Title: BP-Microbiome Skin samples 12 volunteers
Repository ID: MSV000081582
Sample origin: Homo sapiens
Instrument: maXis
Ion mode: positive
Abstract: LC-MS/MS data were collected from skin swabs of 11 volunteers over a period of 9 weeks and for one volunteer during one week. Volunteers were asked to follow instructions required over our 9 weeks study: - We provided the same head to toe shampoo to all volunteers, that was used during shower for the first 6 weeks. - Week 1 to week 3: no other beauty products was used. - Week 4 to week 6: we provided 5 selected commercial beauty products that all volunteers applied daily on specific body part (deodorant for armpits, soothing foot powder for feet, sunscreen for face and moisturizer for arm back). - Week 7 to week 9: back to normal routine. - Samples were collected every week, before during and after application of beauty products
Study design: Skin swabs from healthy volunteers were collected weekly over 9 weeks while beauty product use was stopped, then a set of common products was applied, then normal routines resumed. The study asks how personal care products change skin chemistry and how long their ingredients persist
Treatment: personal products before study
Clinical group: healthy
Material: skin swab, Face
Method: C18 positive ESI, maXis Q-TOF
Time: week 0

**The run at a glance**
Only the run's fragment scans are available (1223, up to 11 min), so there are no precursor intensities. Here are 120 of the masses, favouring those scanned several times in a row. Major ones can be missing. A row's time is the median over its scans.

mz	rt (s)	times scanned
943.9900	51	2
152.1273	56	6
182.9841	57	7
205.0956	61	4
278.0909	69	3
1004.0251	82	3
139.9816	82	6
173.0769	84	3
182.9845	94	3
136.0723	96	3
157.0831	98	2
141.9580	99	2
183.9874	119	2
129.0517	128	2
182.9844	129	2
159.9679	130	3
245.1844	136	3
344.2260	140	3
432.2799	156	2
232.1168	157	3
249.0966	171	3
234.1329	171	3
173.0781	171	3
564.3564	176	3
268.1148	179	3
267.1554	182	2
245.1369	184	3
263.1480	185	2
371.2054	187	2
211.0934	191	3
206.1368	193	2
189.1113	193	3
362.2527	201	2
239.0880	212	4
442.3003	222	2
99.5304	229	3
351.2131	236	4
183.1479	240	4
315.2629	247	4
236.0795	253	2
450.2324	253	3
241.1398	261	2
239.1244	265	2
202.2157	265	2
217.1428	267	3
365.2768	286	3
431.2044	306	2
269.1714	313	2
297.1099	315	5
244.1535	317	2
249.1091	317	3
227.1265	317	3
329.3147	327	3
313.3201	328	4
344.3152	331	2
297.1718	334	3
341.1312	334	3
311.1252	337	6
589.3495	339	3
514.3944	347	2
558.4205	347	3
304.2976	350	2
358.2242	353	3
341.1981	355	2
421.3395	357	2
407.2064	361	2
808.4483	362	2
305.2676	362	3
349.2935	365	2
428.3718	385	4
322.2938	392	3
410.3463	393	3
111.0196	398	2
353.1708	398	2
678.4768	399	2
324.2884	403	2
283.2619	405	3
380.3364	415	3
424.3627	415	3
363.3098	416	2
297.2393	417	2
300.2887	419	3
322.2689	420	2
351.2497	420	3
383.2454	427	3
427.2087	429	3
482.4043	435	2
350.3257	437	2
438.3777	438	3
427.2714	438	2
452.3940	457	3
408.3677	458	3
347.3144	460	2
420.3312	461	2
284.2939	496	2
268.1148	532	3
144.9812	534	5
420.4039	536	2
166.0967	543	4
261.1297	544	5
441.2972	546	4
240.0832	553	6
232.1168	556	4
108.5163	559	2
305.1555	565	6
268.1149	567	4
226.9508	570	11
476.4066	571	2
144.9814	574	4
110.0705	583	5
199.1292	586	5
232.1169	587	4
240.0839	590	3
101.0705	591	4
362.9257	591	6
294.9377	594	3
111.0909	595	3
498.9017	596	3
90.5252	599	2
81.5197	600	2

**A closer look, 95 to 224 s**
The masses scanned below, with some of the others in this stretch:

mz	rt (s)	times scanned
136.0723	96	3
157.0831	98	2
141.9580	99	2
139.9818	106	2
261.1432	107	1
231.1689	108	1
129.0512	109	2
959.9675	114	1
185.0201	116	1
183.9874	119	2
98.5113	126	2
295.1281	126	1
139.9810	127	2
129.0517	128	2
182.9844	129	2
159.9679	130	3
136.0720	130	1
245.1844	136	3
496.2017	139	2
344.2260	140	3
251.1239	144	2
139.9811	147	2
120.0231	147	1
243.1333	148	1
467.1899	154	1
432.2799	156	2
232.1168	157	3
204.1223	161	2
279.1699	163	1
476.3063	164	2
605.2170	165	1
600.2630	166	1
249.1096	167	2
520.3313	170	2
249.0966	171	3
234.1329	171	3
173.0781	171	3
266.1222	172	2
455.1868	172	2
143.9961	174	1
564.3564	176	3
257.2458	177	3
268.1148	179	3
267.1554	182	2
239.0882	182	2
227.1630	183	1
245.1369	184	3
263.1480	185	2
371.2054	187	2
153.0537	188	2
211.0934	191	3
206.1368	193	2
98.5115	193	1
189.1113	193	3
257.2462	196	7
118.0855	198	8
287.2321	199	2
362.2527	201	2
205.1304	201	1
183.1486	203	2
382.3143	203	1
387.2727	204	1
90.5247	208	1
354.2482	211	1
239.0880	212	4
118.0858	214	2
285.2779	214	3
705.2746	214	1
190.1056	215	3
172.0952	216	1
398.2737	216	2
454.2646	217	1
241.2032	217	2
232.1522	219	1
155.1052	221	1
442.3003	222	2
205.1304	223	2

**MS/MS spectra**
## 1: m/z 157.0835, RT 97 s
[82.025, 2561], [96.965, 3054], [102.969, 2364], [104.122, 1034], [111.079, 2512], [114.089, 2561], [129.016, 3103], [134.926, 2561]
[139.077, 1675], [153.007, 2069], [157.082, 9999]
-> Ion formula probably C6H14NaO3+. This ion alone may not settle the call. Much of the strong signal is not assigned to this ion.

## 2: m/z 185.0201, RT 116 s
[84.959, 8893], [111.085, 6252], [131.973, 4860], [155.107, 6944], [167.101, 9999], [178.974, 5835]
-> Ion formula probably C9H6NaO3+. This ion alone may not settle the call. Much of the strong signal is not assigned to this ion.

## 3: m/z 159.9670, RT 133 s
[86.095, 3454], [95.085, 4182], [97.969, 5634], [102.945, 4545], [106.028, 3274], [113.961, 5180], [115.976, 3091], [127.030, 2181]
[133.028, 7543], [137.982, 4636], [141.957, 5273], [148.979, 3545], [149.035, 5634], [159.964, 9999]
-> Neutral losses: H2O to 141.957, CO2 to 115.976, CH2O2 to 113.961. Formula: undetermined. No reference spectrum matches.

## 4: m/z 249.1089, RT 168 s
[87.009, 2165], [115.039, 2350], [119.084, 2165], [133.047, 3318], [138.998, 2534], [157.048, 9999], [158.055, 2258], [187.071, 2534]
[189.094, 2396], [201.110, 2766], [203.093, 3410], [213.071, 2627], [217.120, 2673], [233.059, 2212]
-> Low-mass fragments fit 115.039 C5H7O3+, 87.009 C3H3O3+. Formula: undetermined. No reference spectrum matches.

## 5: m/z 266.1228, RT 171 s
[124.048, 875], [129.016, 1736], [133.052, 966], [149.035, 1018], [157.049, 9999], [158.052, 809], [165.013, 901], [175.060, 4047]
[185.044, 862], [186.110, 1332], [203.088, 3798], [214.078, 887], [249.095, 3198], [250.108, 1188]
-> Composition C10H20NO7+; not identified further.
Ranked candidates for C10H16O7 [M+NH4]+:
- 5-ethoxy-3-ethoxycarbonyl-3-hydroxy-5-oxopentanoic acid, CCOC(=O)CC(O)(CC(=O)O)C(=O)OCC, p=37%
- CCOC(=O)CC(O)(CC(=O)OCC)C(=O)O, p=7%
- dimethyl 3-hydroxy-3-(2-methoxy-2-oxoethyl)pentanedioate, COC(=O)CC(O)(CC(=O)OC)CC(=O)OC, p=3%
- not listed, p=53%
Fragment ions:
- 157.049 = C7H9O4+
- 175.060 = C7H11O5+ (loss of C3H9NO2)
- 185.044 = C8H9O5+
- 249.095 = C10H17O7+ (loss of NH3)

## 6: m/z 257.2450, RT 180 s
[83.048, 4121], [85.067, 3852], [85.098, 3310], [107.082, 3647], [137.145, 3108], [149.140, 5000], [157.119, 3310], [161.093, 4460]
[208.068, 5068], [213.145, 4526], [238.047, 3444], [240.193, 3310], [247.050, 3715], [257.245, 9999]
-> Ion formula probably C16H33O2+. This scan alone may not settle the call. Much of the strong signal is not assigned to this ion.

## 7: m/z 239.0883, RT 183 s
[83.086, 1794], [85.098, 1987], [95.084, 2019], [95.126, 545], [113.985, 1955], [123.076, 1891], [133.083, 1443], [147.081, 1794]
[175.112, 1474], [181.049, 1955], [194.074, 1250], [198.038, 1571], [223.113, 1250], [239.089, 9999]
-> Ion formula probably C10H16NaO5+. This ion alone may not settle the call.

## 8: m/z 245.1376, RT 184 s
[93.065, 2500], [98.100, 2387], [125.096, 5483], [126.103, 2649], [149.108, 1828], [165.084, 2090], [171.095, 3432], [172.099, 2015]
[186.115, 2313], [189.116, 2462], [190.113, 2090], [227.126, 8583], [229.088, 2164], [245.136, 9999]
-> Ion formula probably C12H21O5+.

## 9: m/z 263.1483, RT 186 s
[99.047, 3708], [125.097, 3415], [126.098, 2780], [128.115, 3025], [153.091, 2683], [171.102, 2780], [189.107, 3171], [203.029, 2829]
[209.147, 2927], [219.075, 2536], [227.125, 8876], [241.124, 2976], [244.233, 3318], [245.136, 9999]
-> Tentatively the lipid MG 9:1;O2 (C12H22O6, [M+H]+). Much of the strong signal is not assigned to this ion.

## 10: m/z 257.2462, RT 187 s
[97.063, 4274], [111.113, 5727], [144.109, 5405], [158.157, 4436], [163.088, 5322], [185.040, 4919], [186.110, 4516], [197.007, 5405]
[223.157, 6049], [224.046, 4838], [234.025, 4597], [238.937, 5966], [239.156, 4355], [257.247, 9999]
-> Ion formula probably C16H33O2+. This scan alone may not settle the call. Much of the strong signal is not assigned to this ion.

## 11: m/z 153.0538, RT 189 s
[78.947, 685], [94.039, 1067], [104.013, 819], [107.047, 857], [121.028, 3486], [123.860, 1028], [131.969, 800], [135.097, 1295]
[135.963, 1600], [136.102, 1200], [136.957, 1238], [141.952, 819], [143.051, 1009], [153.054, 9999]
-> Ion formula probably C8H9O3+.

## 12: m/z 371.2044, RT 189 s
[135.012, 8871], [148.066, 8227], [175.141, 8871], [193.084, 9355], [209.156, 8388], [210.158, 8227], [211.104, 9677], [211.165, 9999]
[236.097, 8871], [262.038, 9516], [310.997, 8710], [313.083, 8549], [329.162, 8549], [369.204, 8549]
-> Ion formula probably C19H31O7+. This scan alone may not settle the call. Much of the strong signal is not assigned to this ion.

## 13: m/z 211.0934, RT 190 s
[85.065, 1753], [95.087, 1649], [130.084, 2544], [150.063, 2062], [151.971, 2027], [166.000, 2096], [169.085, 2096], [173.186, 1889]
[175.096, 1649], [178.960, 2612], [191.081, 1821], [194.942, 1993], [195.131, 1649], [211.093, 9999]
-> Composition C9H16NaO4+; not identified further. This ion alone may not settle the call.

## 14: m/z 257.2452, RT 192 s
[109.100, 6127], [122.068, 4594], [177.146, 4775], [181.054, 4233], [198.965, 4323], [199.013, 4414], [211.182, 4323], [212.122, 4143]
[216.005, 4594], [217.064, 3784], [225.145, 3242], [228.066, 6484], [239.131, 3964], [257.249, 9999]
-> Ion formula probably C16H33O2+. This scan alone may not settle the call. Much of the strong signal is not assigned to this ion.

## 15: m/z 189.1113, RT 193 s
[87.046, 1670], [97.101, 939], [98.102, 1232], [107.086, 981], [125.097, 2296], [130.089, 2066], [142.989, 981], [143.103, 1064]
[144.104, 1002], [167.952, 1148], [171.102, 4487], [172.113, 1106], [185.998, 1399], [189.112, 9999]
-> Likely formula C9H16O4 ([M+H]+, ion C9H17O4+).

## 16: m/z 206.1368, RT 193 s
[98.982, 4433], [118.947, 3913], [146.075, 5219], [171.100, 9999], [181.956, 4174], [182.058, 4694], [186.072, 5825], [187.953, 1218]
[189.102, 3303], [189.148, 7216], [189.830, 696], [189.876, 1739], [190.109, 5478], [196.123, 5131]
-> Composition C9H20NO4+; not identified further. This scan alone may not settle the call. Much of the strong signal is not assigned to this ion.

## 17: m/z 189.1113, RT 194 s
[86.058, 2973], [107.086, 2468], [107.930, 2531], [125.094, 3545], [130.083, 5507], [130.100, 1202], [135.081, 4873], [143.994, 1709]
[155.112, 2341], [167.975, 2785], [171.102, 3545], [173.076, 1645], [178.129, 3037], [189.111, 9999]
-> Composition C9H17O4+; not identified further. This scan alone may not settle the call.

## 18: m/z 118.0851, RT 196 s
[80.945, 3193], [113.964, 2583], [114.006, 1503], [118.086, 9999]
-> Composition C5H12NO2+; not identified further. This scan alone may not settle the call.

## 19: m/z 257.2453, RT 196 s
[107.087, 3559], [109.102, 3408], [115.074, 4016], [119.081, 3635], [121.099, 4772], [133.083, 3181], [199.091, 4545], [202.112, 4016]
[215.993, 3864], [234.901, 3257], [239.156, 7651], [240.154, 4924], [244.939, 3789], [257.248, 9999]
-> Ion formula probably C16H33O2+. This scan alone may not settle the call. Much of the strong signal is not assigned to this ion.

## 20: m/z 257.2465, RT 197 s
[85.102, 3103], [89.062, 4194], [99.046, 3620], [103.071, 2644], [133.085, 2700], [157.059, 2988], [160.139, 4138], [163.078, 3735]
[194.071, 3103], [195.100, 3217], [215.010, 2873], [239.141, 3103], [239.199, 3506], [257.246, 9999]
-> Ion formula probably C16H33O2+. This scan alone may not settle the call. Much of the strong signal is not assigned to this ion.

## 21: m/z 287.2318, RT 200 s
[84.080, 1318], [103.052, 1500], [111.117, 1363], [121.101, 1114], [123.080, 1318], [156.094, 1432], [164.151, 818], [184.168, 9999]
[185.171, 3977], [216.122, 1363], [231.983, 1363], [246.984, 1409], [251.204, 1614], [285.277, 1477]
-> Likely formula C15H30N2O3 ([M+H]+, ion C15H31N2O3+). This scan alone may not settle the call.
Ranked candidates for C15H30N2O3 [M+H]+:
- carboxymethyl-dimethyl-[3-(octanoylamino)propyl]azanium, CCCCCCCC(=O)NCCC[N+](C)(C)CC(=O)[O-], p=42%
- not listed, p=58%
Fragment ions:
- 84.080 = C5H10N+
- 111.117 = C8H15+
- 121.101 = C9H13+
- 123.080 = C8H11O+
- 184.168 = C11H22NO+

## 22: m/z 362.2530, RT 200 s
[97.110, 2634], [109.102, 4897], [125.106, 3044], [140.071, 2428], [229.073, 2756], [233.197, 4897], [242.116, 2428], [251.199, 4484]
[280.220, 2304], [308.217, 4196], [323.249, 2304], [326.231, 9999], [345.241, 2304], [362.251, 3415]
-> Ion formula probably C18H36NO6+. This scan alone may not settle the call.

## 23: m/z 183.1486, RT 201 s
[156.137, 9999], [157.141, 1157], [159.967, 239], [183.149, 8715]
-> Likely formula C10H18N2O ([M+H]+, ion C10H19N2O+). This scan alone may not settle the call.
Fragment ions:
- 156.137 = C9H18NO+ (loss of HCN)
- 183.149 = C10H19N2O+ precursor

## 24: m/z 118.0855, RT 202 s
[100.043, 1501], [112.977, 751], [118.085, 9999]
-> Ion formula probably C5H12NO2+. This scan alone may not settle the call.

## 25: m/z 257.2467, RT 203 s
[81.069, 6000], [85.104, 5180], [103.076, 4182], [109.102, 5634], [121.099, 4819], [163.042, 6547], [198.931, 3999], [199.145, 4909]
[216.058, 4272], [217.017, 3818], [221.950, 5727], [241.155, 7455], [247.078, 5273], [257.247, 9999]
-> Ion formula probably C16H33O2+. This scan alone may not settle the call. Much of the strong signal is not assigned to this ion.

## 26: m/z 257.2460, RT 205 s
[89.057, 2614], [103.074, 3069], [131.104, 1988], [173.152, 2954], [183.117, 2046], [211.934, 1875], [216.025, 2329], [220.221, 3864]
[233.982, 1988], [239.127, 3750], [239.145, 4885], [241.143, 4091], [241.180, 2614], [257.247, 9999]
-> Ion formula probably C16H33O2+. This scan alone may not settle the call. Much of the strong signal is not assigned to this ion.

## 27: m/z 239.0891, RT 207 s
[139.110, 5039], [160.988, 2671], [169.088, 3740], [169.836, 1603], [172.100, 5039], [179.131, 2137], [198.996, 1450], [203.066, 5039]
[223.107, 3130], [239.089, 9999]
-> Ion formula probably C10H16NaO5+. This ion alone may not settle the call.

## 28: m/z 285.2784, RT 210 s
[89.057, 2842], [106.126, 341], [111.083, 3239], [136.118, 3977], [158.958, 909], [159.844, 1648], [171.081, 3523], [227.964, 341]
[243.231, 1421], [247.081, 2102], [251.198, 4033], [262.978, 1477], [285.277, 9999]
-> Ion formula probably C18H37O2+. This scan alone may not settle the call. Much of the strong signal is not assigned to this ion.

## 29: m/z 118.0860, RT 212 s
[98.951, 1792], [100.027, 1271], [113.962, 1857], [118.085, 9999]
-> Ion formula probably C5H12NO2+. This scan alone may not settle the call.

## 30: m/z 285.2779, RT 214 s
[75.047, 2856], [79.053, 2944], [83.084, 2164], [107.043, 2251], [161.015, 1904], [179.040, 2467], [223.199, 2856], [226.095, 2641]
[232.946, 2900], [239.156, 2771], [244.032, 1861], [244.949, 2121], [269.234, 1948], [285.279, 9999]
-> Ion formula probably C18H37O2+. This scan alone may not settle the call. Much of the strong signal is not assigned to this ion.

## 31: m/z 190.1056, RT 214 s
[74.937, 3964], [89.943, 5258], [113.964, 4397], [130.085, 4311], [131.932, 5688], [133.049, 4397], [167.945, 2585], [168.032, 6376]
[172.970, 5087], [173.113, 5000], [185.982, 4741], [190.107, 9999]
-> Ion formula probably C8H16NO4+. This scan alone may not settle the call. Much of the strong signal is not assigned to this ion.

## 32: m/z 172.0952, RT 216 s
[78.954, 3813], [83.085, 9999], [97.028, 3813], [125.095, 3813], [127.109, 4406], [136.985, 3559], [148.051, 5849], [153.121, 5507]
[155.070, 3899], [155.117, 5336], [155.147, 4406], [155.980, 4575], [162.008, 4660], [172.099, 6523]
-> Low-mass fragments fit 83.085 C6H11+. Formula: undetermined. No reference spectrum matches.

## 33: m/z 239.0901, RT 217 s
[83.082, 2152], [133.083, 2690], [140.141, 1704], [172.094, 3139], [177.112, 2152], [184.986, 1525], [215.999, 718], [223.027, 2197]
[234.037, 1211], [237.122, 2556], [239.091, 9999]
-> Ion formula probably C10H16NaO5+. This ion alone may not settle the call.

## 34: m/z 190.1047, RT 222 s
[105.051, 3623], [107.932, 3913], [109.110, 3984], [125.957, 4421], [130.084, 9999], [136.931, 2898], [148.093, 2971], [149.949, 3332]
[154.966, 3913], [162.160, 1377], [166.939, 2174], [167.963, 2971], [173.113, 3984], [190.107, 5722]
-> Neutral losses: C2H4O2 to 130.084. Formula: undetermined. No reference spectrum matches.

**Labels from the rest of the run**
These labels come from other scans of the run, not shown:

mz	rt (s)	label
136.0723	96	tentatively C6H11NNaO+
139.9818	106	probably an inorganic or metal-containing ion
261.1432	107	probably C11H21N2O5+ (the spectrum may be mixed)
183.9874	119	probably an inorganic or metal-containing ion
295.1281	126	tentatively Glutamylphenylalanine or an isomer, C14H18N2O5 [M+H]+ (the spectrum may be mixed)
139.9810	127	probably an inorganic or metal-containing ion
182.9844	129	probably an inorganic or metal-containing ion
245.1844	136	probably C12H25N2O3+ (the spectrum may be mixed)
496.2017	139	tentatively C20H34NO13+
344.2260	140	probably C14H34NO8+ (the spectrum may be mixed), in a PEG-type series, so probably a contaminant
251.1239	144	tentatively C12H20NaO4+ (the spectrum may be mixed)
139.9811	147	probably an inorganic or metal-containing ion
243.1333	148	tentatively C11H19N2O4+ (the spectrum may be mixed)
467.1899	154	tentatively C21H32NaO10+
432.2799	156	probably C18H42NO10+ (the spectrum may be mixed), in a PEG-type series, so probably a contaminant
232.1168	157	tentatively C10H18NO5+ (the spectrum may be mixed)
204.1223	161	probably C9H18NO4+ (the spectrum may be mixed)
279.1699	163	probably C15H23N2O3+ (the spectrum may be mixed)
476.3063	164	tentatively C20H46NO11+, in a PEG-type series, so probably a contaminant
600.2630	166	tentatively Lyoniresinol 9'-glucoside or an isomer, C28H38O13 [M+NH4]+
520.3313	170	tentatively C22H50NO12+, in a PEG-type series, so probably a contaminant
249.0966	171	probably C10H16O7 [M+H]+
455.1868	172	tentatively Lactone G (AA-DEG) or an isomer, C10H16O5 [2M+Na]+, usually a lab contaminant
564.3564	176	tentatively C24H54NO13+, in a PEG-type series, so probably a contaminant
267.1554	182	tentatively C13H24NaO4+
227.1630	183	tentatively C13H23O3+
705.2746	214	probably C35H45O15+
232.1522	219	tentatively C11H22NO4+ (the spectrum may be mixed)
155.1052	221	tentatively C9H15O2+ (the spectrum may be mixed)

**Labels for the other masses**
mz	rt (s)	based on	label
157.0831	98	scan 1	tentatively C6H14NaO3+ (the spectrum may be mixed)
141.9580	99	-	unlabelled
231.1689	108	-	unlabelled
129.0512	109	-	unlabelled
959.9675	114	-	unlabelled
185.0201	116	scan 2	tentatively C9H6NaO3+ (the spectrum may be mixed)
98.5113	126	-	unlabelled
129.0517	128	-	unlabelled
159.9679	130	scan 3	unlabelled
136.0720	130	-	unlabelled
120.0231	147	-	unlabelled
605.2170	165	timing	probably [M+Na]+ of the molecule that gives 600.2630 (tentatively Lyoniresinol 9'-glucoside or an isomer)
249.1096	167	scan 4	unlabelled
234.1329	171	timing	probably [M+NH4]+ of the molecule that gives 455.1868 (tentatively Lactone G (AA-DEG) or an isomer), usually a lab contaminant
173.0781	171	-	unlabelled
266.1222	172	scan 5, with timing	probably [M+NH4]+ of the molecule that gives 249.0966 (C10H16O7)
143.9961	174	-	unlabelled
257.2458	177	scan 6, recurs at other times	tentatively C16H33O2+ (the spectrum may be mixed) (perhaps background, or a peak's tail)
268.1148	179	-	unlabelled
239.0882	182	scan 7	tentatively C10H16NaO5+
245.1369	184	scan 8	tentatively C12H21O5+
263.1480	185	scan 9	tentatively MG 9:1;O2, C12H22O6 [M+H]+ (the spectrum may be mixed)
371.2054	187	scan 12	tentatively C19H31O7+ (the spectrum may be mixed)
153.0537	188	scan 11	tentatively C8H9O3+
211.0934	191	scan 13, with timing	probably [M+Na]+ of the molecule that gives 189.1113 (C9H16O4)
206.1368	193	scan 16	probably C9H20NO4+ (the spectrum may be mixed)
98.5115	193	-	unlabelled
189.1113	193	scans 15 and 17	probably C9H16O4 [M+H]+
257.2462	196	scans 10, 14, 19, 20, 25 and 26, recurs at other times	tentatively C16H33O2+ (the spectrum may be mixed) (perhaps background, or a peak's tail)
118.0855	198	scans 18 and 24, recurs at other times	probably C5H12NO2+ (perhaps background, or a peak's tail)
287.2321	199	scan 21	probably C15H30N2O3 [M+H]+
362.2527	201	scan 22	tentatively C18H36NO6+
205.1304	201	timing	probably [M+Na]+ of the molecule that gives 183.1486 (C10H18N2O)
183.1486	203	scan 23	probably C10H18N2O [M+H]+
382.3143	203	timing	probably [2M+NH4]+ of the molecule that gives 183.1486 (C10H18N2O)
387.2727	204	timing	probably [2M+Na]+ of the molecule that gives 183.1486 (C10H18N2O)
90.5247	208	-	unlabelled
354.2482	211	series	likely a PEG-type polymer or detergent, in a series with steps of C2H4O
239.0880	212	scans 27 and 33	tentatively C10H16NaO5+
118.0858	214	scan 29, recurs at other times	tentatively C5H12NO2+ (perhaps background, or a peak's tail)
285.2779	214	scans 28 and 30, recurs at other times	tentatively C18H37O2+ (the spectrum may be mixed) (perhaps background, or a peak's tail)
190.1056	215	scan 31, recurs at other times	tentatively C8H16NO4+ (the spectrum may be mixed) (perhaps background, or a peak's tail)
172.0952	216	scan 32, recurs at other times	unlabelled (perhaps background, or a peak's tail)
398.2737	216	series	likely a PEG-type polymer or detergent, in a series with steps of C2H4O
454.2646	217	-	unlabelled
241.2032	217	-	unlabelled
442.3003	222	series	likely a PEG-type polymer or detergent, in a series with steps of C2H4O
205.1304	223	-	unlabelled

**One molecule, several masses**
- At 166 s, 2 masses probably come from one molecule, tentatively Lyoniresinol 9'-glucoside or an isomer (C28H38O13): 600.2630 [M+NH4]+ and 605.2170 [M+Na]+.
- At 171 s, 2 masses probably come from one molecule, C10H16O7: 249.0966 [M+H]+ and 266.1222 [M+NH4]+.
- At 172 s, 2 masses probably come from one molecule, tentatively Lactone G (AA-DEG) or an isomer (C10H16O5), usually a lab contaminant: 455.1868 [2M+Na]+ and 234.1329 [M+NH4]+.
- At 193 s, 2 masses probably come from one molecule, C9H16O4: 189.1113 [M+H]+ and 211.0934 [M+Na]+.
- At 203 s, 4 masses probably come from one molecule, C10H18N2O: 183.1486 [M+H]+, 205.1304 [M+Na]+, 387.2727 [2M+Na]+ and 382.3143 [2M+NH4]+.